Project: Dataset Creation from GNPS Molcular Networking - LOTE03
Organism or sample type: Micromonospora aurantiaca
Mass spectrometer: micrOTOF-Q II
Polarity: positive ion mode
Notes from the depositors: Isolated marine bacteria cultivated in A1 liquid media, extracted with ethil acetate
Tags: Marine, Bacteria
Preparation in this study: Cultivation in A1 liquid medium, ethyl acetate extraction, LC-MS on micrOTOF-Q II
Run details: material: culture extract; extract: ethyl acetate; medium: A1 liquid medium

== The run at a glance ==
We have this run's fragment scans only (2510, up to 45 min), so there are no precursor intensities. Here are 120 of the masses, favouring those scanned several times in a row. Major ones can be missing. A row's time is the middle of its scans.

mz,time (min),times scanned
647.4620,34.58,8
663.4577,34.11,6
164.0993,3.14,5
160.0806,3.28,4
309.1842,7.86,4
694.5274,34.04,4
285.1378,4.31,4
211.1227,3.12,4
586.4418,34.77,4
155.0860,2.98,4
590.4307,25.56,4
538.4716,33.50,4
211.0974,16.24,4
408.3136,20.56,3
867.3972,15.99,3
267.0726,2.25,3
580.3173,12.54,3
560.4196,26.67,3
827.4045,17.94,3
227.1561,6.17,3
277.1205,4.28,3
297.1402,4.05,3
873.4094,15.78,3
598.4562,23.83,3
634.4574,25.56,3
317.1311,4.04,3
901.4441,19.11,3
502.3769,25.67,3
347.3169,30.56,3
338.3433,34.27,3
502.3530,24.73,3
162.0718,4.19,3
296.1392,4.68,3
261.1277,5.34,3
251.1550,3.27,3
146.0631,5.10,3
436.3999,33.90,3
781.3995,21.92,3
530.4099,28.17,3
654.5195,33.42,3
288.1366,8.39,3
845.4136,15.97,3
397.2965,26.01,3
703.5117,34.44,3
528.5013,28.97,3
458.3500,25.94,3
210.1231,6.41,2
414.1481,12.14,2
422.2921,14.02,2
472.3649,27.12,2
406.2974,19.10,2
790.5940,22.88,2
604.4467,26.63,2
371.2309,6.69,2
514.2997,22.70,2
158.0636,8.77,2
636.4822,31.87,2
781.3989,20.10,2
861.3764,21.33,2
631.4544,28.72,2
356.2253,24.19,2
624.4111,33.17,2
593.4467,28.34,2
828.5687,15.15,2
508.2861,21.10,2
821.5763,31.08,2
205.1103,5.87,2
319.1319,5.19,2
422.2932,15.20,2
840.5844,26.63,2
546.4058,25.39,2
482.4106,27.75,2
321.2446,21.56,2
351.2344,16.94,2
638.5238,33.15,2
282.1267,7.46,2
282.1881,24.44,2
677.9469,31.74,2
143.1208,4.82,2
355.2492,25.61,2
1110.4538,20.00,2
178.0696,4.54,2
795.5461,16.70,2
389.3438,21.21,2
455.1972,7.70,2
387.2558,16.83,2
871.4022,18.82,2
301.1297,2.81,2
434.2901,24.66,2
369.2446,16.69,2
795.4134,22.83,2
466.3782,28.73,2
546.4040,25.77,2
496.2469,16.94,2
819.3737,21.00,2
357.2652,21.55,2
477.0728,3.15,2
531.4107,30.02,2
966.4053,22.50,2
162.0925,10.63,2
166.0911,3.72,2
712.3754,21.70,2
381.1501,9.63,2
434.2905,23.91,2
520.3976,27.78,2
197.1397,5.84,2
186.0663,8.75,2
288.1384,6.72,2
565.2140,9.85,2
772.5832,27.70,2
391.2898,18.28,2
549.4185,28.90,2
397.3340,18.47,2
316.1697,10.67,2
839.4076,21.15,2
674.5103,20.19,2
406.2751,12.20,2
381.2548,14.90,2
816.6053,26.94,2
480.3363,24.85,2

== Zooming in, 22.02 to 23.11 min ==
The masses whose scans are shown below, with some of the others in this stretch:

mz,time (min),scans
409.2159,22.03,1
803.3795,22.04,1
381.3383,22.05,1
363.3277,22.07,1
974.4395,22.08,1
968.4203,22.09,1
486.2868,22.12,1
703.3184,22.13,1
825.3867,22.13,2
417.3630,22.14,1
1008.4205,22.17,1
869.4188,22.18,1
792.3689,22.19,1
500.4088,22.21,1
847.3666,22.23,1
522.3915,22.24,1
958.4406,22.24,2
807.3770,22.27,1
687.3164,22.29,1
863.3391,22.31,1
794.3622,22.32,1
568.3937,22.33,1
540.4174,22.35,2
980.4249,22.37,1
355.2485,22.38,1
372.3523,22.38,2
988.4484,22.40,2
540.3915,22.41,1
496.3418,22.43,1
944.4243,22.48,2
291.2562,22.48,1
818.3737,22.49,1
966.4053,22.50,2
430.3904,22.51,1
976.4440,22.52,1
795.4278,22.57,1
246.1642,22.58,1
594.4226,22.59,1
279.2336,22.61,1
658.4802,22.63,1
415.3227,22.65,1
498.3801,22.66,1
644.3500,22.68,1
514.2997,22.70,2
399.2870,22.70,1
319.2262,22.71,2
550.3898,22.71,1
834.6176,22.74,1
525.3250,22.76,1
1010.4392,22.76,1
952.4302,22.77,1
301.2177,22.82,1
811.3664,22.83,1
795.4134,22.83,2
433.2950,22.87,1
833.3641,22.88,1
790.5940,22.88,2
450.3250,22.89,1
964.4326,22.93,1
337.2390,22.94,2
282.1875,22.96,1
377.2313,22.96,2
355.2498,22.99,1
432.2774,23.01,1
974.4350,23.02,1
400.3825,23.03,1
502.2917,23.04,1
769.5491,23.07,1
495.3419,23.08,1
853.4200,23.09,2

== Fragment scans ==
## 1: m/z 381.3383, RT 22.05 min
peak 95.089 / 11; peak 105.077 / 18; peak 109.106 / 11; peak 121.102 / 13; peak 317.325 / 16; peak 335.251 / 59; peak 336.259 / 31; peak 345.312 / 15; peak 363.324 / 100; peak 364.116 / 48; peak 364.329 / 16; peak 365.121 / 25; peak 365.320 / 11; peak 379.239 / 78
Precursor loses H2O to 363.324. By mass alone: 121.102 C9H13+.

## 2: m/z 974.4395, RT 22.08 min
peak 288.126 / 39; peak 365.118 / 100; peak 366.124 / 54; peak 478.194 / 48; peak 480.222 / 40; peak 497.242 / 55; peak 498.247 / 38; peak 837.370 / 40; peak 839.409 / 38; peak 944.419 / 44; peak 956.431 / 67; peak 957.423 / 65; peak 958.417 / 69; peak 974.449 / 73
Precursor loses H2O to 956.431, CH2O to 944.419.

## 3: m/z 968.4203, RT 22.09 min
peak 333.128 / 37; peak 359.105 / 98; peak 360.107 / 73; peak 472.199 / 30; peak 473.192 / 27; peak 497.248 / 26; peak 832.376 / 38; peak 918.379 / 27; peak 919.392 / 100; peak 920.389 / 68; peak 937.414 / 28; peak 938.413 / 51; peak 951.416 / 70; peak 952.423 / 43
Precursor loses CH2O to 938.413.

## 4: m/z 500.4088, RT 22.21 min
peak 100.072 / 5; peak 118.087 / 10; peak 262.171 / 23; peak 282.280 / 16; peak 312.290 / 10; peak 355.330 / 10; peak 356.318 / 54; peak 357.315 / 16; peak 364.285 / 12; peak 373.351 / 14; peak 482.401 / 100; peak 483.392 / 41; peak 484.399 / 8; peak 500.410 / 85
Precursor loses H2O to 482.401. By mass alone: 118.087 C5H12NO2+.

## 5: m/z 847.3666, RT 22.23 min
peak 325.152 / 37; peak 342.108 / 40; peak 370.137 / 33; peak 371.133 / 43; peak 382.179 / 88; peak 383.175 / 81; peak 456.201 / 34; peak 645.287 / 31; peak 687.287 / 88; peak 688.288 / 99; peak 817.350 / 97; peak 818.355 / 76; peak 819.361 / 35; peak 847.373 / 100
Precursor loses CH2O to 817.350.

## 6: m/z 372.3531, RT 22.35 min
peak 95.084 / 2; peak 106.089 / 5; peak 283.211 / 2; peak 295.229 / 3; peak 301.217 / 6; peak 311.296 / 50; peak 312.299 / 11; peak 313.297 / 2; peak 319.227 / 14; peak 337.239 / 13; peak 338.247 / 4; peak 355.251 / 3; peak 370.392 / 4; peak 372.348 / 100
Formula candidates: C22H46NO3+ 0.14.

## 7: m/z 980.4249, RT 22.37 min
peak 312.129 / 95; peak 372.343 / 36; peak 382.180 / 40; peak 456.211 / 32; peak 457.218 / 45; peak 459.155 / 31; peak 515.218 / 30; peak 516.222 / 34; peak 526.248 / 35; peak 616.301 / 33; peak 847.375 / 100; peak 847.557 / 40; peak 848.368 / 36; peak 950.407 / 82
Precursor loses CH2O to 950.407.

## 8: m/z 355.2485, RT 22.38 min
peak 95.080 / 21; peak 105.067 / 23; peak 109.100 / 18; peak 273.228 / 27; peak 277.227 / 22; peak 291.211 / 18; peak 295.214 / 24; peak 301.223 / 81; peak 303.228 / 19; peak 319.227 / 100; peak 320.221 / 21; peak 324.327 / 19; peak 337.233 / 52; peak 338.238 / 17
Ion formula C20H35O5+; adduct and structure open. Some main peaks are unassigned, so the spectrum may be mixed.

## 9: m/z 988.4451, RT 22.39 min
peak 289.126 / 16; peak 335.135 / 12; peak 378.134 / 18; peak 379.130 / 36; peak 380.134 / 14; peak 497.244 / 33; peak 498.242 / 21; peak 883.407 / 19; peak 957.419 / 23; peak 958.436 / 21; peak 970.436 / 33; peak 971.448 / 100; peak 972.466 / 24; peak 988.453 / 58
Precursor loses H2O to 970.436, CH2O to 958.436.

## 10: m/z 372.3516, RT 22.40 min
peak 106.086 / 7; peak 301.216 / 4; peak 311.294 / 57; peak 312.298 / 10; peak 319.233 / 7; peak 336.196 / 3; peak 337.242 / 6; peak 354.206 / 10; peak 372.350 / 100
Formula candidates: C22H46NO3+ 0.20. By mass alone: 106.086 C4H12NO2+.

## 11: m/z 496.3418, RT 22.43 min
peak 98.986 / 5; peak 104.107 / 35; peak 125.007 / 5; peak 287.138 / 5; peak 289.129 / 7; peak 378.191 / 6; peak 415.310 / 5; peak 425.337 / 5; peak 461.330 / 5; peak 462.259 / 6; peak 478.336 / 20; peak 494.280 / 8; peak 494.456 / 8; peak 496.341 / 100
Ion formula probably C24H51NO7P+.

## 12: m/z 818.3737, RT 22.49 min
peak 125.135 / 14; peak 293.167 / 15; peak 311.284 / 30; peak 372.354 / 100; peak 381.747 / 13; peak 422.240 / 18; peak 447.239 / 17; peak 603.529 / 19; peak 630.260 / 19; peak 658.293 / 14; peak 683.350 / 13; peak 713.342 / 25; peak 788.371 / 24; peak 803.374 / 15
Not annotated.

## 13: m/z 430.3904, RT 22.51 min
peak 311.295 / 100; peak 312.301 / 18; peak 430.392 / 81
Tentatively bis(2-hydroxyethyl)-methyl-(2-octadecanoyloxyethyl)azanium, CCCCCCCCCCCCCCCCCC(=O)OCC[N+](C)(CCO)CCO or a related isomer (C25H52NO4, [M]+).
Assigned peaks: 311.295 C20H39O2+ | 430.392 precursor

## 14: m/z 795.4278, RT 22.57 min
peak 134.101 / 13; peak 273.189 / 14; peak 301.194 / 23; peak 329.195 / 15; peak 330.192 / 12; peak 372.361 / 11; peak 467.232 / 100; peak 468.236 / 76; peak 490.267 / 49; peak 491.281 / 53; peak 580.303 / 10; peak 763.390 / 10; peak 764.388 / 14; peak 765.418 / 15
Precursor loses CH2O to 765.418, CH5N to 764.388.

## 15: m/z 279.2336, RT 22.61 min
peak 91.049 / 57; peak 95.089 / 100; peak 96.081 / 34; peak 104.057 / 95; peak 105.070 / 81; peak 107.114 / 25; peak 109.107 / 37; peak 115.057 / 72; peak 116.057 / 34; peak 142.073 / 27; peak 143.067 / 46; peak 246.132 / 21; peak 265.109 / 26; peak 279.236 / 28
Unassigned.

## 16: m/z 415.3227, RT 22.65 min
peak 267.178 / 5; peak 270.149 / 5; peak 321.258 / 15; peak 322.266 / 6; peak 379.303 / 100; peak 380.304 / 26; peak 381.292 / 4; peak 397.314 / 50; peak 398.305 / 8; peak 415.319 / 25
Ion formula C27H43O3+; adduct and structure open.
Assigned peaks: 321.258 C24H33+ | 379.303 C27H39O+ | 397.314 C27H41O2+ | 415.319 precursor

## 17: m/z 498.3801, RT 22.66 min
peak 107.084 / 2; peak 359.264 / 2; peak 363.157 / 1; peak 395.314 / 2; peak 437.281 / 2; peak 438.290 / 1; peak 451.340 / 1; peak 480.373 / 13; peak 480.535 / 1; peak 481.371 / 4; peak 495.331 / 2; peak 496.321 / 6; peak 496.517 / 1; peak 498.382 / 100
Ion formula probably C28H52NO6+.
Assigned peaks: 107.084 C8H11+ | 395.314 C24H43O4+ | 451.340 C27H47O5+ | 480.373 C28H50NO5+ | 498.382 precursor

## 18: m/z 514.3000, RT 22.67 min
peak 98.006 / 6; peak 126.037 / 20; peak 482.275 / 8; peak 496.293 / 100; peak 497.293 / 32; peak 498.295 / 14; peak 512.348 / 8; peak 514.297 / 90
Formula candidates: C30H44NO4S+ 0.14.

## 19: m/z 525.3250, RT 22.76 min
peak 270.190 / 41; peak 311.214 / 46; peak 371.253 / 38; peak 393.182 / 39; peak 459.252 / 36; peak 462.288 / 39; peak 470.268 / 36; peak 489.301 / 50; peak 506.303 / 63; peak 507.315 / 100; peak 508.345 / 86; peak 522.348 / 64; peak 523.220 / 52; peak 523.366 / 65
Precursor loses H2O to 507.315, 2 H2O to 489.301.

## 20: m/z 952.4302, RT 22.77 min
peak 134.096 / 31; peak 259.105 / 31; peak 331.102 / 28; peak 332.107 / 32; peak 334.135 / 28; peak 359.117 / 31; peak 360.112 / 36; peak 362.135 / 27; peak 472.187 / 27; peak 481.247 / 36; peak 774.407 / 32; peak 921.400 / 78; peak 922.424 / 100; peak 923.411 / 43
Precursor loses CH2O to 922.424.

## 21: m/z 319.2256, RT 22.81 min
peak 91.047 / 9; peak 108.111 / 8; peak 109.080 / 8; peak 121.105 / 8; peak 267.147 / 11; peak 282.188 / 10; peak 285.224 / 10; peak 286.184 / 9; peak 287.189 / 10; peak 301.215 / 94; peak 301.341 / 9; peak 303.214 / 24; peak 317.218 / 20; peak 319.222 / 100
Formula candidates: C20H31O3+ 0.23; C15H31N2O5+ 0.17. Precursor loses H2O to 301.215.

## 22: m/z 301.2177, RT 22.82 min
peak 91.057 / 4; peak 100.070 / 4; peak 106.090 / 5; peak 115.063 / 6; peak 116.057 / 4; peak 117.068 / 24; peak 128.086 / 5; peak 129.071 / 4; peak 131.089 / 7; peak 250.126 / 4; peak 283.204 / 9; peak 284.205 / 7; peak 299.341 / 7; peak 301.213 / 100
Ion formula probably C20H29O2+.

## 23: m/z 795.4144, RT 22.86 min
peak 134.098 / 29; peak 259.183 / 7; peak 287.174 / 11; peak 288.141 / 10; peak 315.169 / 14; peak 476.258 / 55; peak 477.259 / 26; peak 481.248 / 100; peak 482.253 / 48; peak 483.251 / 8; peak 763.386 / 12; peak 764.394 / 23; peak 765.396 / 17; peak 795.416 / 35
Precursor loses CH2O to 765.396, CH4O to 763.386.

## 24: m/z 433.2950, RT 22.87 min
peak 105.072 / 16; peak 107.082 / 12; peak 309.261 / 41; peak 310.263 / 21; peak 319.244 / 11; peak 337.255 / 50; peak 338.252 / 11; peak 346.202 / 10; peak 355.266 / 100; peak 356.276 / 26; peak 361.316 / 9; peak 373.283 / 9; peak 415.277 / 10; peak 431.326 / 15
Ion formula C26H41O5+; adduct and structure open. Class: Steroids and steroid derivatives.
Structure candidates for C26H40O5 [M+H]+, most likely first: CC(=O)OC1CCC2(C)C(CCC3C2CC(=O)C2(C)C(C(C)CCC(=O)O)CCC32)C1 21% | not listed 79%
Assigned peaks: 309.261 C23H33+ | 319.244 C24H31+ | 337.255 C24H33O+ | 355.266 C24H35O2+

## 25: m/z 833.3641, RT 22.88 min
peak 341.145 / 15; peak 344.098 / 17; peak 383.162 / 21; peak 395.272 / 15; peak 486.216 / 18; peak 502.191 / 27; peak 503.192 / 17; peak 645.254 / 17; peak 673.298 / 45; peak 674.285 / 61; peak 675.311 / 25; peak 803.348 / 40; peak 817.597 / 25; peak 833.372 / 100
Precursor loses CH2O to 803.348.

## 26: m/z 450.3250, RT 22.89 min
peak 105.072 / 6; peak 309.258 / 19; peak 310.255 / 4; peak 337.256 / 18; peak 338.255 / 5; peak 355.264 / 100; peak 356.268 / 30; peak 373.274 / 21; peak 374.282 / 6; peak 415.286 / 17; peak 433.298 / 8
Ion C26H44NO5+, likely [M+NH4]+ of C26H40O5; structure open. Class: Steroids and steroid derivatives.
Structure candidates for C26H40O5 [M+NH4]+, most likely first: CC(=O)OC1CCC2(C)C(CCC3C2CC(=O)C2(C)C(C(C)CCC(=O)O)CCC32)C1 20% | not listed 80%
Assigned peaks: 105.072 C8H9+ | 309.258 C23H33+ | 337.256 C24H33O+ | 355.264 C24H35O2+ | 373.274 C24H37O3+ | 415.286 C26H39O4+ | 433.298 C26H41O5+

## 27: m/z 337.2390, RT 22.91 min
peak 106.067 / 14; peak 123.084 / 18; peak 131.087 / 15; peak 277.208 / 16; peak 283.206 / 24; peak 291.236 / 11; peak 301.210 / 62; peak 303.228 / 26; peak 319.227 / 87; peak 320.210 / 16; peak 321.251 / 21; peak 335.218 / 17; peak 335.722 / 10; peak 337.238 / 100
Ion formula C20H33O4+; adduct and structure open.

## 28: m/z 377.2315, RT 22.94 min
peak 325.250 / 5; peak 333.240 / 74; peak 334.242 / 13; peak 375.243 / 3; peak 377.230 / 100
Ion C20H34NaO5+, likely [M+Na]+ of C20H34O5; structure open.
Assigned peaks: 333.240 C19H34NaO3+ | 377.230 precursor

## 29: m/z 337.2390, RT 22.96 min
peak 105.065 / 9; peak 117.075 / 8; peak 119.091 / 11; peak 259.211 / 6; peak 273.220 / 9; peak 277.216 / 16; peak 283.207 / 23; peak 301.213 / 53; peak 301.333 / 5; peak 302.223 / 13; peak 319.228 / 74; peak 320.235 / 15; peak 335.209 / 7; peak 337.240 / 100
Ion C20H33O4+, likely [M+H]+ of C20H32O4; structure open.
Assigned peaks: 273.220 C19H29O+ | 277.216 C18H29O2+ | 283.207 C20H27O+ | 319.228 C20H31O3+ | 337.240 precursor

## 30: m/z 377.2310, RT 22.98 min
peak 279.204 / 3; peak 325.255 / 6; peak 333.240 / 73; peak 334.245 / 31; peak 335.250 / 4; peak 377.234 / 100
Ion formula probably C20H34NaO5+.
Assigned peaks: 333.240 C19H34NaO3+ | 377.234 precursor

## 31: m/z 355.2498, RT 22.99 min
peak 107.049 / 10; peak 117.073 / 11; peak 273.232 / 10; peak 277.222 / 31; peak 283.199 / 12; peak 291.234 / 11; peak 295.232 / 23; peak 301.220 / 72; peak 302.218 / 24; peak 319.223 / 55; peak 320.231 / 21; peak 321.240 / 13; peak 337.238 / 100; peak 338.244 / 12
Comes out with scan 28, and the two masses fit one molecule, C20H34O5, as [M+Na]+ there and [M+H]+ here. The ion is then C20H35O5+.
Assigned peaks: 107.049 C7H7O+ | 291.234 C19H31O2+ | 301.220 C20H29O2+ | 337.238 C20H33O4+

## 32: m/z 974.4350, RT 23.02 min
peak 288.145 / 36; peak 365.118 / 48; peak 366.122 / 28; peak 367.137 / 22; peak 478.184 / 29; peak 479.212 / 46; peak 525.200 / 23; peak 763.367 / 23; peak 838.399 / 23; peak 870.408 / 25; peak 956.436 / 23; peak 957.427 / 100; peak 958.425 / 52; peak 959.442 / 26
Unknown.

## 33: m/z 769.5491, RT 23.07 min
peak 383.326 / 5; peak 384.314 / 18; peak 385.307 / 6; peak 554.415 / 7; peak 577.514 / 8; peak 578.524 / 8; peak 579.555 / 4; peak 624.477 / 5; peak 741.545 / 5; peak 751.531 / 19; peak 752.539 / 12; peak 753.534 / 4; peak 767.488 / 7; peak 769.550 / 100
Precursor loses H2O to 751.531.

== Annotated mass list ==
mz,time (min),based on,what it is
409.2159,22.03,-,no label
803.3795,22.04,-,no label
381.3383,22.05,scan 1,no label
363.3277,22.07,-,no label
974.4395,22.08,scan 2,no label
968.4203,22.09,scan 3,no label
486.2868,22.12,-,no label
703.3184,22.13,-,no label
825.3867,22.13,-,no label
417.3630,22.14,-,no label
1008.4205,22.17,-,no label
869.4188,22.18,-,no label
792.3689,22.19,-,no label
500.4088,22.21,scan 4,no label
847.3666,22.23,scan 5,no label
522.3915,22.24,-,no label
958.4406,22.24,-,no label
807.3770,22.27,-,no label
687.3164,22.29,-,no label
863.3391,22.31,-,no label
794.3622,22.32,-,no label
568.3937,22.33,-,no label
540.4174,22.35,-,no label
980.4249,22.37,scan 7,no label
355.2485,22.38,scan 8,probably C20H35O5+ (the spectrum may be mixed)
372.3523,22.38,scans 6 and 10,no label
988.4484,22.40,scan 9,no label
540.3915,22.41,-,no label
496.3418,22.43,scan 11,tentatively C24H51NO7P+
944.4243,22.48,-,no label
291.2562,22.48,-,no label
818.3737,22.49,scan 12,no label
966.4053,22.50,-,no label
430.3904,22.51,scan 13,"tentatively bis(2-hydroxyethyl)-methyl-(2-octadecanoyloxyethyl)azanium or an isomer, C25H52NO4 [M]+, usually a lab contaminant"
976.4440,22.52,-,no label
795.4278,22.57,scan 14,no label
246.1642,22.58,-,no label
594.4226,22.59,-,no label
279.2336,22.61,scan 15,no label
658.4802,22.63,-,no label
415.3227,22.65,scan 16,C27H43O3+
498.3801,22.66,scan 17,tentatively C28H52NO6+
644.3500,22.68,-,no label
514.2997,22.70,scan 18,no label
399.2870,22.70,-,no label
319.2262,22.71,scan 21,no label
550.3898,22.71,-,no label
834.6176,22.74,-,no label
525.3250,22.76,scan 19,no label
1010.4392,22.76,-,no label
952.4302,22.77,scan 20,no label
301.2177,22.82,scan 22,tentatively C20H29O2+
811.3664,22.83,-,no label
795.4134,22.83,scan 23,no label
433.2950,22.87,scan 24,C26H41O5+
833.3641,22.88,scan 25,no label
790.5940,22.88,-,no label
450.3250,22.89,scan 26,probably C26H40O5 [M+NH4]+
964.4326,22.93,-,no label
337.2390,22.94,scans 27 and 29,probably C20H32O4 [M+H]+
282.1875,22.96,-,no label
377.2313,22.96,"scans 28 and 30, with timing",probably [M+Na]+ of the molecule that gives 355.2498 (C20H34O5)
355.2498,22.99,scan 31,probably C20H34O5 [M+H]+
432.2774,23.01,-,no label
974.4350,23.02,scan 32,no label
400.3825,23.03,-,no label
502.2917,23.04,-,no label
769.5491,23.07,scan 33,no label
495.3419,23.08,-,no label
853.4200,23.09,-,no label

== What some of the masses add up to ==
- At 22.99 min, 2 masses probably come from one molecule, C20H34O5: 355.2498 [M+H]+ and 377.2313 [M+Na]+.